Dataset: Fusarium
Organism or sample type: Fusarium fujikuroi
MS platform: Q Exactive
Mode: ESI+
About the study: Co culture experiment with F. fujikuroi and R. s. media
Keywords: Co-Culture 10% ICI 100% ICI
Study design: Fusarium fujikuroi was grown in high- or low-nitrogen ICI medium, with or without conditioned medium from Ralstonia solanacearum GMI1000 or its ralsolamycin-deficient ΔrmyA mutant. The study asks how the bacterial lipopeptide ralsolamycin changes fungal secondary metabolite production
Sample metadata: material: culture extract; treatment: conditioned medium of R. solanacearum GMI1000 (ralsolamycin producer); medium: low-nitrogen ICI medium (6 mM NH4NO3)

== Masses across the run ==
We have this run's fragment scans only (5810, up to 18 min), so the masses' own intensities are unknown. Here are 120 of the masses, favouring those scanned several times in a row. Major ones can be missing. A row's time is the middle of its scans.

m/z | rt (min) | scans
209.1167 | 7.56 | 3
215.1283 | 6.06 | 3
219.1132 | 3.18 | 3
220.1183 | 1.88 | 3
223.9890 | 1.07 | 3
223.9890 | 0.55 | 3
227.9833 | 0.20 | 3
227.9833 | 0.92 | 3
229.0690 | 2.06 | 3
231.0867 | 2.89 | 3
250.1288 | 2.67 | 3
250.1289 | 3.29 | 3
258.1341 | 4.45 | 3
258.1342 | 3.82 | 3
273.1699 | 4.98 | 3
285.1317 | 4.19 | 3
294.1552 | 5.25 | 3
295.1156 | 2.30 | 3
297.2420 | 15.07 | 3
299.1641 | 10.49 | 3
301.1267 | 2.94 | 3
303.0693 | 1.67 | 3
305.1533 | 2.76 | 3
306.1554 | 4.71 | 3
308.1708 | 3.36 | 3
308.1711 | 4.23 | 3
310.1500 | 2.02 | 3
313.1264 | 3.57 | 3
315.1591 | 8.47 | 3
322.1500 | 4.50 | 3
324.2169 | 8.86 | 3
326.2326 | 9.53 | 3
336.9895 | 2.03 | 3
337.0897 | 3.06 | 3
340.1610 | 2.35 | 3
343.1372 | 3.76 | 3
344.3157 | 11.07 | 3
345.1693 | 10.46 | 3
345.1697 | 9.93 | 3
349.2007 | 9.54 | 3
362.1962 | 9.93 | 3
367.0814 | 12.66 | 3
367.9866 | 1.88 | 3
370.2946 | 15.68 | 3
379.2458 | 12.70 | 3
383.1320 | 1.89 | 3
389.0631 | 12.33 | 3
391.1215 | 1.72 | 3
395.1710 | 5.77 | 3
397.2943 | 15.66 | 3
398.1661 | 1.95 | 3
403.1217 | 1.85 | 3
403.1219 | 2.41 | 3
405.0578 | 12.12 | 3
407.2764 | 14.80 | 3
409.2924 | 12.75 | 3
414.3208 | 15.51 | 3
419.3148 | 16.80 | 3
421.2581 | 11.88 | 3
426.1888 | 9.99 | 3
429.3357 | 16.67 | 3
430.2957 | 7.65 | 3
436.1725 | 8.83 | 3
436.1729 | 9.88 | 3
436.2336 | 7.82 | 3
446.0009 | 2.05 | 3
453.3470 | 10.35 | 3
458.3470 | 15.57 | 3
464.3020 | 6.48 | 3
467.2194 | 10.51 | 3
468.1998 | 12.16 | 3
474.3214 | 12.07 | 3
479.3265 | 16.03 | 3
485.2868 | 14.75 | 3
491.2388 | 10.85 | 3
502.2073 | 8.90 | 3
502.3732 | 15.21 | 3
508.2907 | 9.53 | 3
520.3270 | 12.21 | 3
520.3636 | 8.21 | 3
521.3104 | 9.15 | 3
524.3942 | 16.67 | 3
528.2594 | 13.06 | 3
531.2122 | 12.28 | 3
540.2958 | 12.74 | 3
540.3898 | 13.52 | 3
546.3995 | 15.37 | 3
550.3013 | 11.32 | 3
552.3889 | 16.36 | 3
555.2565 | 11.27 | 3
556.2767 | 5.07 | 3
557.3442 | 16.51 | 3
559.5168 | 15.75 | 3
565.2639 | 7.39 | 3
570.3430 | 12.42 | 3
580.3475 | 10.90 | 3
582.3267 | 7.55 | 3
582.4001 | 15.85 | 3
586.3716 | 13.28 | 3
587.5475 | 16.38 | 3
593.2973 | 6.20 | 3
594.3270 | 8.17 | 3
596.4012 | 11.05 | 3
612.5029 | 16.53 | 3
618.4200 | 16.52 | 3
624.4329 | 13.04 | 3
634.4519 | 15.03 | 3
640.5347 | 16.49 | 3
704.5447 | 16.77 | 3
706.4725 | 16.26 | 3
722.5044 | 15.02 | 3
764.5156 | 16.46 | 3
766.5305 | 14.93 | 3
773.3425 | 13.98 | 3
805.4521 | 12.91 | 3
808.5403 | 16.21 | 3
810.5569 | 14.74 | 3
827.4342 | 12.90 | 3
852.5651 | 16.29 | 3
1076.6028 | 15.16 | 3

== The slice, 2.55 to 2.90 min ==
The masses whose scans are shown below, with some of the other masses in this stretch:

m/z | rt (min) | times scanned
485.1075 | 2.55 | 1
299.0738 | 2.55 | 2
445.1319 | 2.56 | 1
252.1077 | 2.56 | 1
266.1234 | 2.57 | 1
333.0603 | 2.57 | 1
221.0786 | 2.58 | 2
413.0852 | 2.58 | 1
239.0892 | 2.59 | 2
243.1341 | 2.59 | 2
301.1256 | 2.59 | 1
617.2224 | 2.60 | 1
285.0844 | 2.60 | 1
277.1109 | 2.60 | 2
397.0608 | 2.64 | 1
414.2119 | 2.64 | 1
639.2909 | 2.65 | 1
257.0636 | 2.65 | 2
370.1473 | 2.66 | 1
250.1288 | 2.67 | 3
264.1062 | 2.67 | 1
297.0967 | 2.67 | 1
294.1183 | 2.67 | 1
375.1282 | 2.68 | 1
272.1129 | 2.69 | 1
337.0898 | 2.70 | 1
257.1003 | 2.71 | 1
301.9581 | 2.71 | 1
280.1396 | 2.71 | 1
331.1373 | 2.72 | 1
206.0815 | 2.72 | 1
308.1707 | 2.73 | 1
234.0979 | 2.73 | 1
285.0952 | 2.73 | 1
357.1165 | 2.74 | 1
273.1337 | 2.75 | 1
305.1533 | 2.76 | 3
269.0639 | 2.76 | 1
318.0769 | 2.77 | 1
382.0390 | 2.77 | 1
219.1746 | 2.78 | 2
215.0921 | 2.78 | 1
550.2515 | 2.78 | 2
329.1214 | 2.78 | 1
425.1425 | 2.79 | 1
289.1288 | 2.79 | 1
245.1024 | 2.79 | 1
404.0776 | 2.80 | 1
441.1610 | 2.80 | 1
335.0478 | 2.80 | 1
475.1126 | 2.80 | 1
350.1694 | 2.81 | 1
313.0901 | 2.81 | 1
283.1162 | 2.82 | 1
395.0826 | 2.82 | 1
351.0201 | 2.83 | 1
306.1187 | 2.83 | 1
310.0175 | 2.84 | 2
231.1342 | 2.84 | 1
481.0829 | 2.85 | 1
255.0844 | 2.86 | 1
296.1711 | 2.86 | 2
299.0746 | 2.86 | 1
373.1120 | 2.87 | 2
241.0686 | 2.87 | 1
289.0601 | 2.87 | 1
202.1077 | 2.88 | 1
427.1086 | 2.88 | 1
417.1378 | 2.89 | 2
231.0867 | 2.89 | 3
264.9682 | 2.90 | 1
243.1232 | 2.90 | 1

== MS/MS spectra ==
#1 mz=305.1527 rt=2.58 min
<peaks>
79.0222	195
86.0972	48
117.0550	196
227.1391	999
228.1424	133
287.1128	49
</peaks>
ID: Fragments with one fitting formula: 117.0550 C5H9O3+. Candidate ion formulas, none certain: C13H25N2O4S+, score 0.48. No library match.

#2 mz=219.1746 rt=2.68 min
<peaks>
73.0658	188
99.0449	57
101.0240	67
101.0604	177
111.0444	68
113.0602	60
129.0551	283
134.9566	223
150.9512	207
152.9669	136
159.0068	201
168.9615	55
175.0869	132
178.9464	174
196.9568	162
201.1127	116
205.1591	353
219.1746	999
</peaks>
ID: Ion formula probably C15H23O+. This scan alone may not settle the call. Some main peaks are unassigned, so the spectrum may be mixed.

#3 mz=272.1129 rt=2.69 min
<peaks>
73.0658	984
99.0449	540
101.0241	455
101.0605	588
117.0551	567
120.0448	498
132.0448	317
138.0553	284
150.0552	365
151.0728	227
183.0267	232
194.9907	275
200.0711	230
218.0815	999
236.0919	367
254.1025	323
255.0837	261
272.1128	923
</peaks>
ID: The ion is C12H18NO6+.
Annotated peaks: m/z 73.0658 C4H9O+; m/z 99.0449 C5H7O2+; m/z 101.0241 C4H5O3+; m/z 101.0605 C5H9O2+; m/z 117.0551 C5H9O3+; m/z 120.0448 C7H6NO+; m/z 132.0448 C8H6NO+; m/z 138.0553 C7H8NO2+; m/z 150.0552 C8H8NO2+; m/z 200.0711 C12H10NO2+; m/z 218.0815 C12H12NO3+ loss of 3 H2O; m/z 236.0919 C12H14NO4+ loss of 2 H2O; m/z 254.1025 C12H16NO5+ loss of H2O; m/z 272.1128 C12H18NO6+ (precursor)

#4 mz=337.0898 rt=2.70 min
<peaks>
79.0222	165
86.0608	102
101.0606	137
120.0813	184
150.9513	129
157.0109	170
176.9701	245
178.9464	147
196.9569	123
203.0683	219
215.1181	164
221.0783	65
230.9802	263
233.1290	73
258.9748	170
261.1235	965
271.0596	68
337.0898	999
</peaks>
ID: Likely calcium adduct ion: CaC14H21N2O3S+.

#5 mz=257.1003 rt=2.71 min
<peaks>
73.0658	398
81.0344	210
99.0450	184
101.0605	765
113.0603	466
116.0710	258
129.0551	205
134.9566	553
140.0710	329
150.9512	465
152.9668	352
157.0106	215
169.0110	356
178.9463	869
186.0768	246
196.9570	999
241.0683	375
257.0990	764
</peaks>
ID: Fragments with one fitting formula: 129.0551 C6H9O3+, 116.0710 C5H10NO2+, 113.0603 C6H9O2+, 101.0605 C5H9O2+, 99.0450 C5H7O2+, 81.0344 C5H5O+, 73.0658 C4H9O+. No confident formula. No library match.

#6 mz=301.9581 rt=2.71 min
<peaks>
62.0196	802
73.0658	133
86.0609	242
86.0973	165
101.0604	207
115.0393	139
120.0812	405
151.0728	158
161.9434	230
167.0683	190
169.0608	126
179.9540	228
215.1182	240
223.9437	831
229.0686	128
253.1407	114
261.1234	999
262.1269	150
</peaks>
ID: Fragments with one fitting formula: 101.0604 C5H9O2+, 86.0973 C5H12N+, 86.0609 C4H8NO+, 73.0658 C4H9O+. Often a marker: 86.0973 (leucine or isoleucine immonium); isomers are possible. No confident formula. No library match.

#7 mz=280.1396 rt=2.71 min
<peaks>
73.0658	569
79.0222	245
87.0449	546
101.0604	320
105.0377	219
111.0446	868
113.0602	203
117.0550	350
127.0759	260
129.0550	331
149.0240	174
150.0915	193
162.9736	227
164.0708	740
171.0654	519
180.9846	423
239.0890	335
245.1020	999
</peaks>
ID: Ion formula probably C11H22NO7+. This scan alone may not settle the call.
Annotated peaks: m/z 73.0658 C4H9O+; m/z 87.0449 C4H7O2+; m/z 101.0604 C5H9O2+; m/z 111.0446 C6H7O2+; m/z 113.0602 C6H9O2+; m/z 117.0550 C5H9O3+; m/z 127.0759 C7H11O2+; m/z 129.0550 C6H9O3+; m/z 149.0240 C8H5O3+; m/z 150.0915 C9H12NO+; m/z 164.0708 C9H10NO2+; m/z 171.0654 C8H11O4+; m/z 245.1020 C11H17O6+ loss of H2O + NH3

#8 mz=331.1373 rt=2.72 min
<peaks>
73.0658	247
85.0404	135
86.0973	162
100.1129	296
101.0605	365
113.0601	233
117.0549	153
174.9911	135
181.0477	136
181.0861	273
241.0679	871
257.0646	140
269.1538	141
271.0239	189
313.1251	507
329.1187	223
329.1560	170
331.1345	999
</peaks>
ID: Fragments with one fitting formula: 117.0549 C5H9O3+, 113.0601 C6H9O2+, 101.0605 C5H9O2+, 100.1129 C6H14N+, 86.0973 C5H12N+, 85.0404 C3H5N2O+, 73.0658 C4H9O+. Often a marker: 86.0973 (leucine or isoleucine immonium); isomers are possible. No confident formula. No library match.

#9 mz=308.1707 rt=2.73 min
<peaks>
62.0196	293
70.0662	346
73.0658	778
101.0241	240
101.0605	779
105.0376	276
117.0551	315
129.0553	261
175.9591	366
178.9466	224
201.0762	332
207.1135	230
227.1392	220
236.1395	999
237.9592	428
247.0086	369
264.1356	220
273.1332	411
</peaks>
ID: Ion formula probably C13H26NO7+. This scan alone may not settle the call. Some main peaks are unassigned, so the spectrum may be mixed.

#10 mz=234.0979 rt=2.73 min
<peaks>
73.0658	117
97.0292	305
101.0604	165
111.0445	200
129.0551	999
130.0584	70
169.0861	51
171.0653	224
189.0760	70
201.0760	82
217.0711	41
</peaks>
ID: Ion C9H16NO6+, likely [M+NH4]+ of C9H12O6; structure open.
Annotated peaks: m/z 73.0658 C4H9O+; m/z 97.0292 C5H5O2+; m/z 101.0604 C5H9O2+; m/z 111.0445 C6H7O2+; m/z 129.0551 C6H9O3+; m/z 171.0653 C8H11O4+ loss of CH5NO2; m/z 189.0760 C8H13O5+ loss of CH3NO; m/z 217.0711 C9H13O6+ loss of NH3

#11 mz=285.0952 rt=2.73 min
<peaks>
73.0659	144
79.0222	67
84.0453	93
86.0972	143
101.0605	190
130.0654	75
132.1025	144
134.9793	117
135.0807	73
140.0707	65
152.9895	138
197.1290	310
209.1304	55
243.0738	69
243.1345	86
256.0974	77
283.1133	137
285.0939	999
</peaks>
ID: Fragments with one fitting formula: 132.1025 C6H14NO2+, 130.0654 C9H8N+, 101.0605 C5H9O2+, 84.0453 C4H6NO+, 73.0659 C4H9O+. Often a marker: 130.0654 (indole methylene), 84.0453 (glutamate or glutamine fragment); isomers are possible. No confident formula. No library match.

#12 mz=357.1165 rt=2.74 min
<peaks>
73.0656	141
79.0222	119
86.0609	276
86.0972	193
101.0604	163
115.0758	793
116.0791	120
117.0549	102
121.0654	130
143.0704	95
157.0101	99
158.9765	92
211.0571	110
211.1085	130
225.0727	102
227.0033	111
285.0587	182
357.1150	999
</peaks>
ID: Fragments with one fitting formula: 117.0549 C5H9O3+, 115.0758 C6H11O2+, 101.0604 C5H9O2+, 86.0972 C5H12N+, 86.0609 C4H8NO+, 73.0656 C4H9O+. Often a marker: 86.0972 (leucine or isoleucine immonium); isomers are possible. No confident formula. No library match.

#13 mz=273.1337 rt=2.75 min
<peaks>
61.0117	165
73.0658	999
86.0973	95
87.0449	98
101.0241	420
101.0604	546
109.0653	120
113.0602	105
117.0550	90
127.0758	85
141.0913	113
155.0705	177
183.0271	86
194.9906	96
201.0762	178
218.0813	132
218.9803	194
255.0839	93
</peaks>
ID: Precursor loses C5H8O4 to 141.0913. Fragments with one fitting formula: 127.0758 C7H11O2+, 117.0550 C5H9O3+, 113.0602 C6H9O2+, 109.0653 C7H9O+, 101.0604 C5H9O2+, 101.0241 C4H5O3+, 87.0449 C4H7O2+, 86.0973 C5H12N+, 73.0658 C4H9O+. Candidate ion formulas, none certain: C13H21O6+, score 0.49. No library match.

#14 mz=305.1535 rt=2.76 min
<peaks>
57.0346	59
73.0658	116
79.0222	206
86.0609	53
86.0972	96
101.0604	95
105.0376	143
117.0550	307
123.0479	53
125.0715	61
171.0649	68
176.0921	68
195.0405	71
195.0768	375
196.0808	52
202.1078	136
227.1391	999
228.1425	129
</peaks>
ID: Fragments with one fitting formula: 125.0715 C6H9N2O+, 117.0550 C5H9O3+, 101.0604 C5H9O2+, 86.0972 C5H12N+, 86.0609 C4H8NO+, 73.0658 C4H9O+. No confident formula. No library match.

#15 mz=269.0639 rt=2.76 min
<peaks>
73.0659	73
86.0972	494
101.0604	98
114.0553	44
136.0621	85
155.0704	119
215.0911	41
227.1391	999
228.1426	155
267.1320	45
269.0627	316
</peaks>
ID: Fragments with one fitting formula: 101.0604 C5H9O2+, 73.0659 C4H9O+. No confident formula. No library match.

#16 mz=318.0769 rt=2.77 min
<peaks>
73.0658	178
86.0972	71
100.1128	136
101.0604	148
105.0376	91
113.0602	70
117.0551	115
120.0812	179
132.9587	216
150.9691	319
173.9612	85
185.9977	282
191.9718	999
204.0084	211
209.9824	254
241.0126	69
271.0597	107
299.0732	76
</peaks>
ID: Fragments with one fitting formula: 120.0812 C8H10N+, 117.0551 C5H9O3+, 113.0602 C6H9O2+, 101.0604 C5H9O2+, 100.1128 C6H14N+, 86.0972 C5H12N+, 73.0658 C4H9O+. Often a marker: 120.0812 (phenylalanine immonium); isomers are possible. No confident formula. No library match.

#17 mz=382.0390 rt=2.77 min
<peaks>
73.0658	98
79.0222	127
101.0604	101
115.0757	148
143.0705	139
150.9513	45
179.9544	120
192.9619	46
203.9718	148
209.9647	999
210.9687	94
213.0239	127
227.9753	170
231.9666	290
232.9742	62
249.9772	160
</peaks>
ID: Fragments with one fitting formula: 101.0604 C5H9O2+, 73.0658 C4H9O+. No confident formula. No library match.

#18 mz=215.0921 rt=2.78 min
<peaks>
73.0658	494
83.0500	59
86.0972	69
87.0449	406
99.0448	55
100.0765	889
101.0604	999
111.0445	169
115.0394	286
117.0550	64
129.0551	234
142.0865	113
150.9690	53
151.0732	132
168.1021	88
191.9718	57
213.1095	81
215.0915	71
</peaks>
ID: Ion formula probably C10H15O5+. Possibly formed in the source.
Annotated peaks: m/z 73.0658 C4H9O+; m/z 83.0500 C5H7O+; m/z 87.0449 C4H7O2+; m/z 99.0448 C5H7O2+; m/z 101.0604 C5H9O2+; m/z 111.0445 C6H7O2+; m/z 115.0394 C5H7O3+; m/z 117.0550 C5H9O3+ loss of C5H6O2; m/z 129.0551 C6H9O3+ loss of C4H6O2; m/z 215.0915 C10H15O5+ (precursor)

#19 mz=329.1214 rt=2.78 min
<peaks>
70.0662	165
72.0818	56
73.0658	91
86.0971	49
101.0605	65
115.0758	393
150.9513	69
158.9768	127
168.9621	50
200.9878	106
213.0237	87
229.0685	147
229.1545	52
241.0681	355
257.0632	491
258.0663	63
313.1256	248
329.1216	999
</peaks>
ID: Fragments with one fitting formula: 115.0758 C6H11O2+, 101.0605 C5H9O2+, 86.0971 C5H12N+, 73.0658 C4H9O+, 72.0818 C4H10N+, 70.0662 C4H8N+. Often a marker: 70.0662 (proline immonium); isomers are possible. No confident formula. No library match.

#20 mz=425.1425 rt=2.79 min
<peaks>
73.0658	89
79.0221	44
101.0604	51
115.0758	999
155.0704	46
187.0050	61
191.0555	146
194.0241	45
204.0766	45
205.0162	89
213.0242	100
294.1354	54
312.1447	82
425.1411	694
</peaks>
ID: Fragments with one fitting formula: 115.0758 C6H11O2+, 101.0604 C5H9O2+, 73.0658 C4H9O+. No confident formula. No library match.

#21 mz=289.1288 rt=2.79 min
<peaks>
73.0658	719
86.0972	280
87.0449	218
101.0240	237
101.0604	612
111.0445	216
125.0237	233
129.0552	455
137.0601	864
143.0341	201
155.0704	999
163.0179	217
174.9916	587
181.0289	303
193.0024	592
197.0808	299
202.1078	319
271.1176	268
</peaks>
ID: Fragments with one fitting formula: 129.0552 C6H9O3+, 125.0237 C6H5O3+, 111.0445 C6H7O2+, 101.0604 C5H9O2+, 101.0240 C4H5O3+, 87.0449 C4H7O2+, 86.0972 C5H12N+, 73.0658 C4H9O+. Often a marker: 86.0972 (leucine or isoleucine immonium); isomers are possible. Candidate ion formulas, none certain: C14H17N4O3+, score 0.24. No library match.

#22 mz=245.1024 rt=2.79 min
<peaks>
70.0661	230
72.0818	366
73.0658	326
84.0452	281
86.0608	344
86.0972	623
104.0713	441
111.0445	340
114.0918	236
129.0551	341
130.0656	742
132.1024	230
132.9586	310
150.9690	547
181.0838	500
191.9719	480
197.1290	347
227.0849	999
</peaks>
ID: Fragments with one fitting formula: 130.0656 C9H8N+, 129.0551 C6H9O3+, 114.0918 C6H12NO+, 111.0445 C6H7O2+, 104.0713 C4H10NO2+, 86.0972 C5H12N+, 86.0608 C4H8NO+, 84.0452 C4H6NO+, 73.0658 C4H9O+, 72.0818 C4H10N+, 70.0661 C4H8N+. Often a marker: 130.0656 (indole methylene), 86.0972 (leucine or isoleucine immonium), 84.0452 (glutamate or glutamine fragment); isomers are possible. No confident formula. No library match.

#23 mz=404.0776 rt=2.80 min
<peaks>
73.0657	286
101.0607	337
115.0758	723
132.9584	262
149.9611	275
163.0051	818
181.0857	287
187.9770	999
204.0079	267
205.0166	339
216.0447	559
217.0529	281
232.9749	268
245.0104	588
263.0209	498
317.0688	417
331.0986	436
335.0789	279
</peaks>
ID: Likely iron adduct ion: FeC16H23NO6Na+.

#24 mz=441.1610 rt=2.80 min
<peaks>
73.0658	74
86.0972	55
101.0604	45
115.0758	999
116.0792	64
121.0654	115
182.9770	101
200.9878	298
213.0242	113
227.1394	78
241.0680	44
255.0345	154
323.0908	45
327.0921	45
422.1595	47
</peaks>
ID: Fragments with one fitting formula: 115.0758 C6H11O2+, 86.0972 C5H12N+, 73.0658 C4H9O+. No confident formula. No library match.

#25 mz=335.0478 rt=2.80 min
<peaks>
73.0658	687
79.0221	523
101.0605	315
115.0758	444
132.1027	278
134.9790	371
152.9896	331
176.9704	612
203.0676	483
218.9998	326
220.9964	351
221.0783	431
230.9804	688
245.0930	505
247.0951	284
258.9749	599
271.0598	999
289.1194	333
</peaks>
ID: Fragments with one fitting formula: 132.1027 C6H14NO2+, 115.0758 C6H11O2+, 101.0605 C5H9O2+, 73.0658 C4H9O+. No confident formula. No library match.

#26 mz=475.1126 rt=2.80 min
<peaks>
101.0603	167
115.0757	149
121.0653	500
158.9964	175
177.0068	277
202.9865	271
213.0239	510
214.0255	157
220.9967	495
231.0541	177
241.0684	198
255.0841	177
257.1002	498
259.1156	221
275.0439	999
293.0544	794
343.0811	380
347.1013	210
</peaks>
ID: Likely iron adduct ion: FeC16H27N4O9+.

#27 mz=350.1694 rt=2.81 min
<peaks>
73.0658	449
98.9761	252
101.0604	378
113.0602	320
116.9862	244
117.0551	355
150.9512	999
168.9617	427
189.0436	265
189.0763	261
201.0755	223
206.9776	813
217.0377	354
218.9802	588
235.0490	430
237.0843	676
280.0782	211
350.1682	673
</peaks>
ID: Fragments with one fitting formula: 117.0551 C5H9O3+, 113.0602 C6H9O2+, 101.0604 C5H9O2+, 73.0658 C4H9O+. No confident formula. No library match.

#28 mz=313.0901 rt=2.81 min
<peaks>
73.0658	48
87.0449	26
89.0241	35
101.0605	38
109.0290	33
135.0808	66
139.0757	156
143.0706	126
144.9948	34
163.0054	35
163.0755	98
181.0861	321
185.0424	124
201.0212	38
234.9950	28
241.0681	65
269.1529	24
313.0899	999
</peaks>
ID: Fragments with one fitting formula: 109.0290 C6H5O2+, 101.0605 C5H9O2+, 89.0241 C3H5O3+, 87.0449 C4H7O2+, 73.0658 C4H9O+. No confident formula. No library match.

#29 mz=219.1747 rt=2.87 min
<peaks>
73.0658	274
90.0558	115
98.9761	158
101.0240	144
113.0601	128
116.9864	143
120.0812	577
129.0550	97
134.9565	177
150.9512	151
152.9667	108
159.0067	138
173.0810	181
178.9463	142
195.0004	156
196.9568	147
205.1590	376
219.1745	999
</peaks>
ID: Fragments with one fitting formula: 73.0658 C4H9O+. No confident formula. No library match.

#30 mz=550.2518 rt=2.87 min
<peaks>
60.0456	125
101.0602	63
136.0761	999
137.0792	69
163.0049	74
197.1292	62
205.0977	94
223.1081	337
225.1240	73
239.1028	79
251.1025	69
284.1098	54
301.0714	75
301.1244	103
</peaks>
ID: Ion C25H36N5O9+, likely [M+H]+ of C25H35N5O9; structure open. This scan alone may not settle the call.
Annotated peaks: m/z 60.0456 C2H6NO+; m/z 101.0602 C5H9O2+; m/z 136.0761 C8H10NO+; m/z 197.1292 C10H17N2O2+; m/z 205.0977 C11H13N2O2+; m/z 223.1081 C11H15N2O3+; m/z 225.1240 C11H17N2O3+; m/z 239.1028 C11H15N2O4+; m/z 251.1025 C12H15N2O4+; m/z 284.1098 C8H18N3O8+
Structure candidates for C25H35N5O9 [M+H]+, most likely first: 0.10 CC(C)CC(NC(=O)C1CCC(=O)N1)C(=O)NC(CO)C(=O)NC(Cc1ccc(O)cc1)C(=O)NCC(=O)O (in silico); 0.03 CCC(C)C(NC(=O)C1CCC(=O)N1)C(=O)NC(CO)C(=O)NC(Cc1ccc(O)cc1)C(=O)NCC(=O)O (in silico); 0.87 other

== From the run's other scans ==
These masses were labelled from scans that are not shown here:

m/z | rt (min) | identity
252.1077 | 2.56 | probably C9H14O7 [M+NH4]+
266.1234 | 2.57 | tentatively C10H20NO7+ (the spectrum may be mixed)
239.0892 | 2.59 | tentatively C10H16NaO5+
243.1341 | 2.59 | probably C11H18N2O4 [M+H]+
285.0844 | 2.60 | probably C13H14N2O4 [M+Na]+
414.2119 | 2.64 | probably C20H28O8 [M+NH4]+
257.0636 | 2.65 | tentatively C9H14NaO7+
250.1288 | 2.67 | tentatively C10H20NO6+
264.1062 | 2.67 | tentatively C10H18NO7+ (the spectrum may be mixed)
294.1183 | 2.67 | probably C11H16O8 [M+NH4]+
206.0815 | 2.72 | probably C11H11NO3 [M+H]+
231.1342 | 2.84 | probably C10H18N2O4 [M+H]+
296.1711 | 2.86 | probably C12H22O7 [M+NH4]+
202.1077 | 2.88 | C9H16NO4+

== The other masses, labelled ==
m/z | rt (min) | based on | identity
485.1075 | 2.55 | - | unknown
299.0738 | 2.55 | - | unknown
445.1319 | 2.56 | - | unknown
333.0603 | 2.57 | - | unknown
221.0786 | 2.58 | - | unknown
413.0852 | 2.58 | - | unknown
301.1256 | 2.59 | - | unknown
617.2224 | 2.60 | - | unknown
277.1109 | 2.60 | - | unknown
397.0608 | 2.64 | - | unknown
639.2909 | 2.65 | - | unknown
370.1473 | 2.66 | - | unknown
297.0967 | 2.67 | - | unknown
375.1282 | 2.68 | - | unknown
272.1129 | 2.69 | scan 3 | C12H18NO6+
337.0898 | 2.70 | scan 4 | probably a calcium adduct ion
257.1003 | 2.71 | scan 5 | unknown
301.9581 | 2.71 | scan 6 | unknown
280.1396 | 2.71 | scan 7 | tentatively C11H22NO7+
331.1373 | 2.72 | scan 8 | unknown
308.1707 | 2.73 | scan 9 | tentatively C13H26NO7+ (the spectrum may be mixed)
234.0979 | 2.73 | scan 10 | probably C9H12O6 [M+NH4]+
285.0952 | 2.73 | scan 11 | unknown
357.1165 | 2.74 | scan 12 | unknown
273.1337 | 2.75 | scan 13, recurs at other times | unknown (perhaps background, or a peak's tail)
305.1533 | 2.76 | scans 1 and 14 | unknown
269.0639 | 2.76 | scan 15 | unknown
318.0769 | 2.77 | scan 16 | unknown
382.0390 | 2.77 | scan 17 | unknown
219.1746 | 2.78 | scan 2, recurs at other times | tentatively C15H23O+ (the spectrum may be mixed) (perhaps background, or a peak's tail)
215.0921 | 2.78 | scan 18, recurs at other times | tentatively C10H15O5+ (perhaps background, or a peak's tail)
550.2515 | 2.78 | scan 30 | probably C25H35N5O9 [M+H]+
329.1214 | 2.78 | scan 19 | unknown
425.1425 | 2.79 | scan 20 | unknown
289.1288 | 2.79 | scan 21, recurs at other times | unknown (perhaps background, or a peak's tail)
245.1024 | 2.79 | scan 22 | unknown
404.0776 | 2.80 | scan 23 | probably an iron adduct ion
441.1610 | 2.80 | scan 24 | unknown
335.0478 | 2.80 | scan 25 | unknown
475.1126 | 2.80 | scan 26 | probably an iron adduct ion
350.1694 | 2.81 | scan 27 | unknown
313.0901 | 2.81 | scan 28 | unknown
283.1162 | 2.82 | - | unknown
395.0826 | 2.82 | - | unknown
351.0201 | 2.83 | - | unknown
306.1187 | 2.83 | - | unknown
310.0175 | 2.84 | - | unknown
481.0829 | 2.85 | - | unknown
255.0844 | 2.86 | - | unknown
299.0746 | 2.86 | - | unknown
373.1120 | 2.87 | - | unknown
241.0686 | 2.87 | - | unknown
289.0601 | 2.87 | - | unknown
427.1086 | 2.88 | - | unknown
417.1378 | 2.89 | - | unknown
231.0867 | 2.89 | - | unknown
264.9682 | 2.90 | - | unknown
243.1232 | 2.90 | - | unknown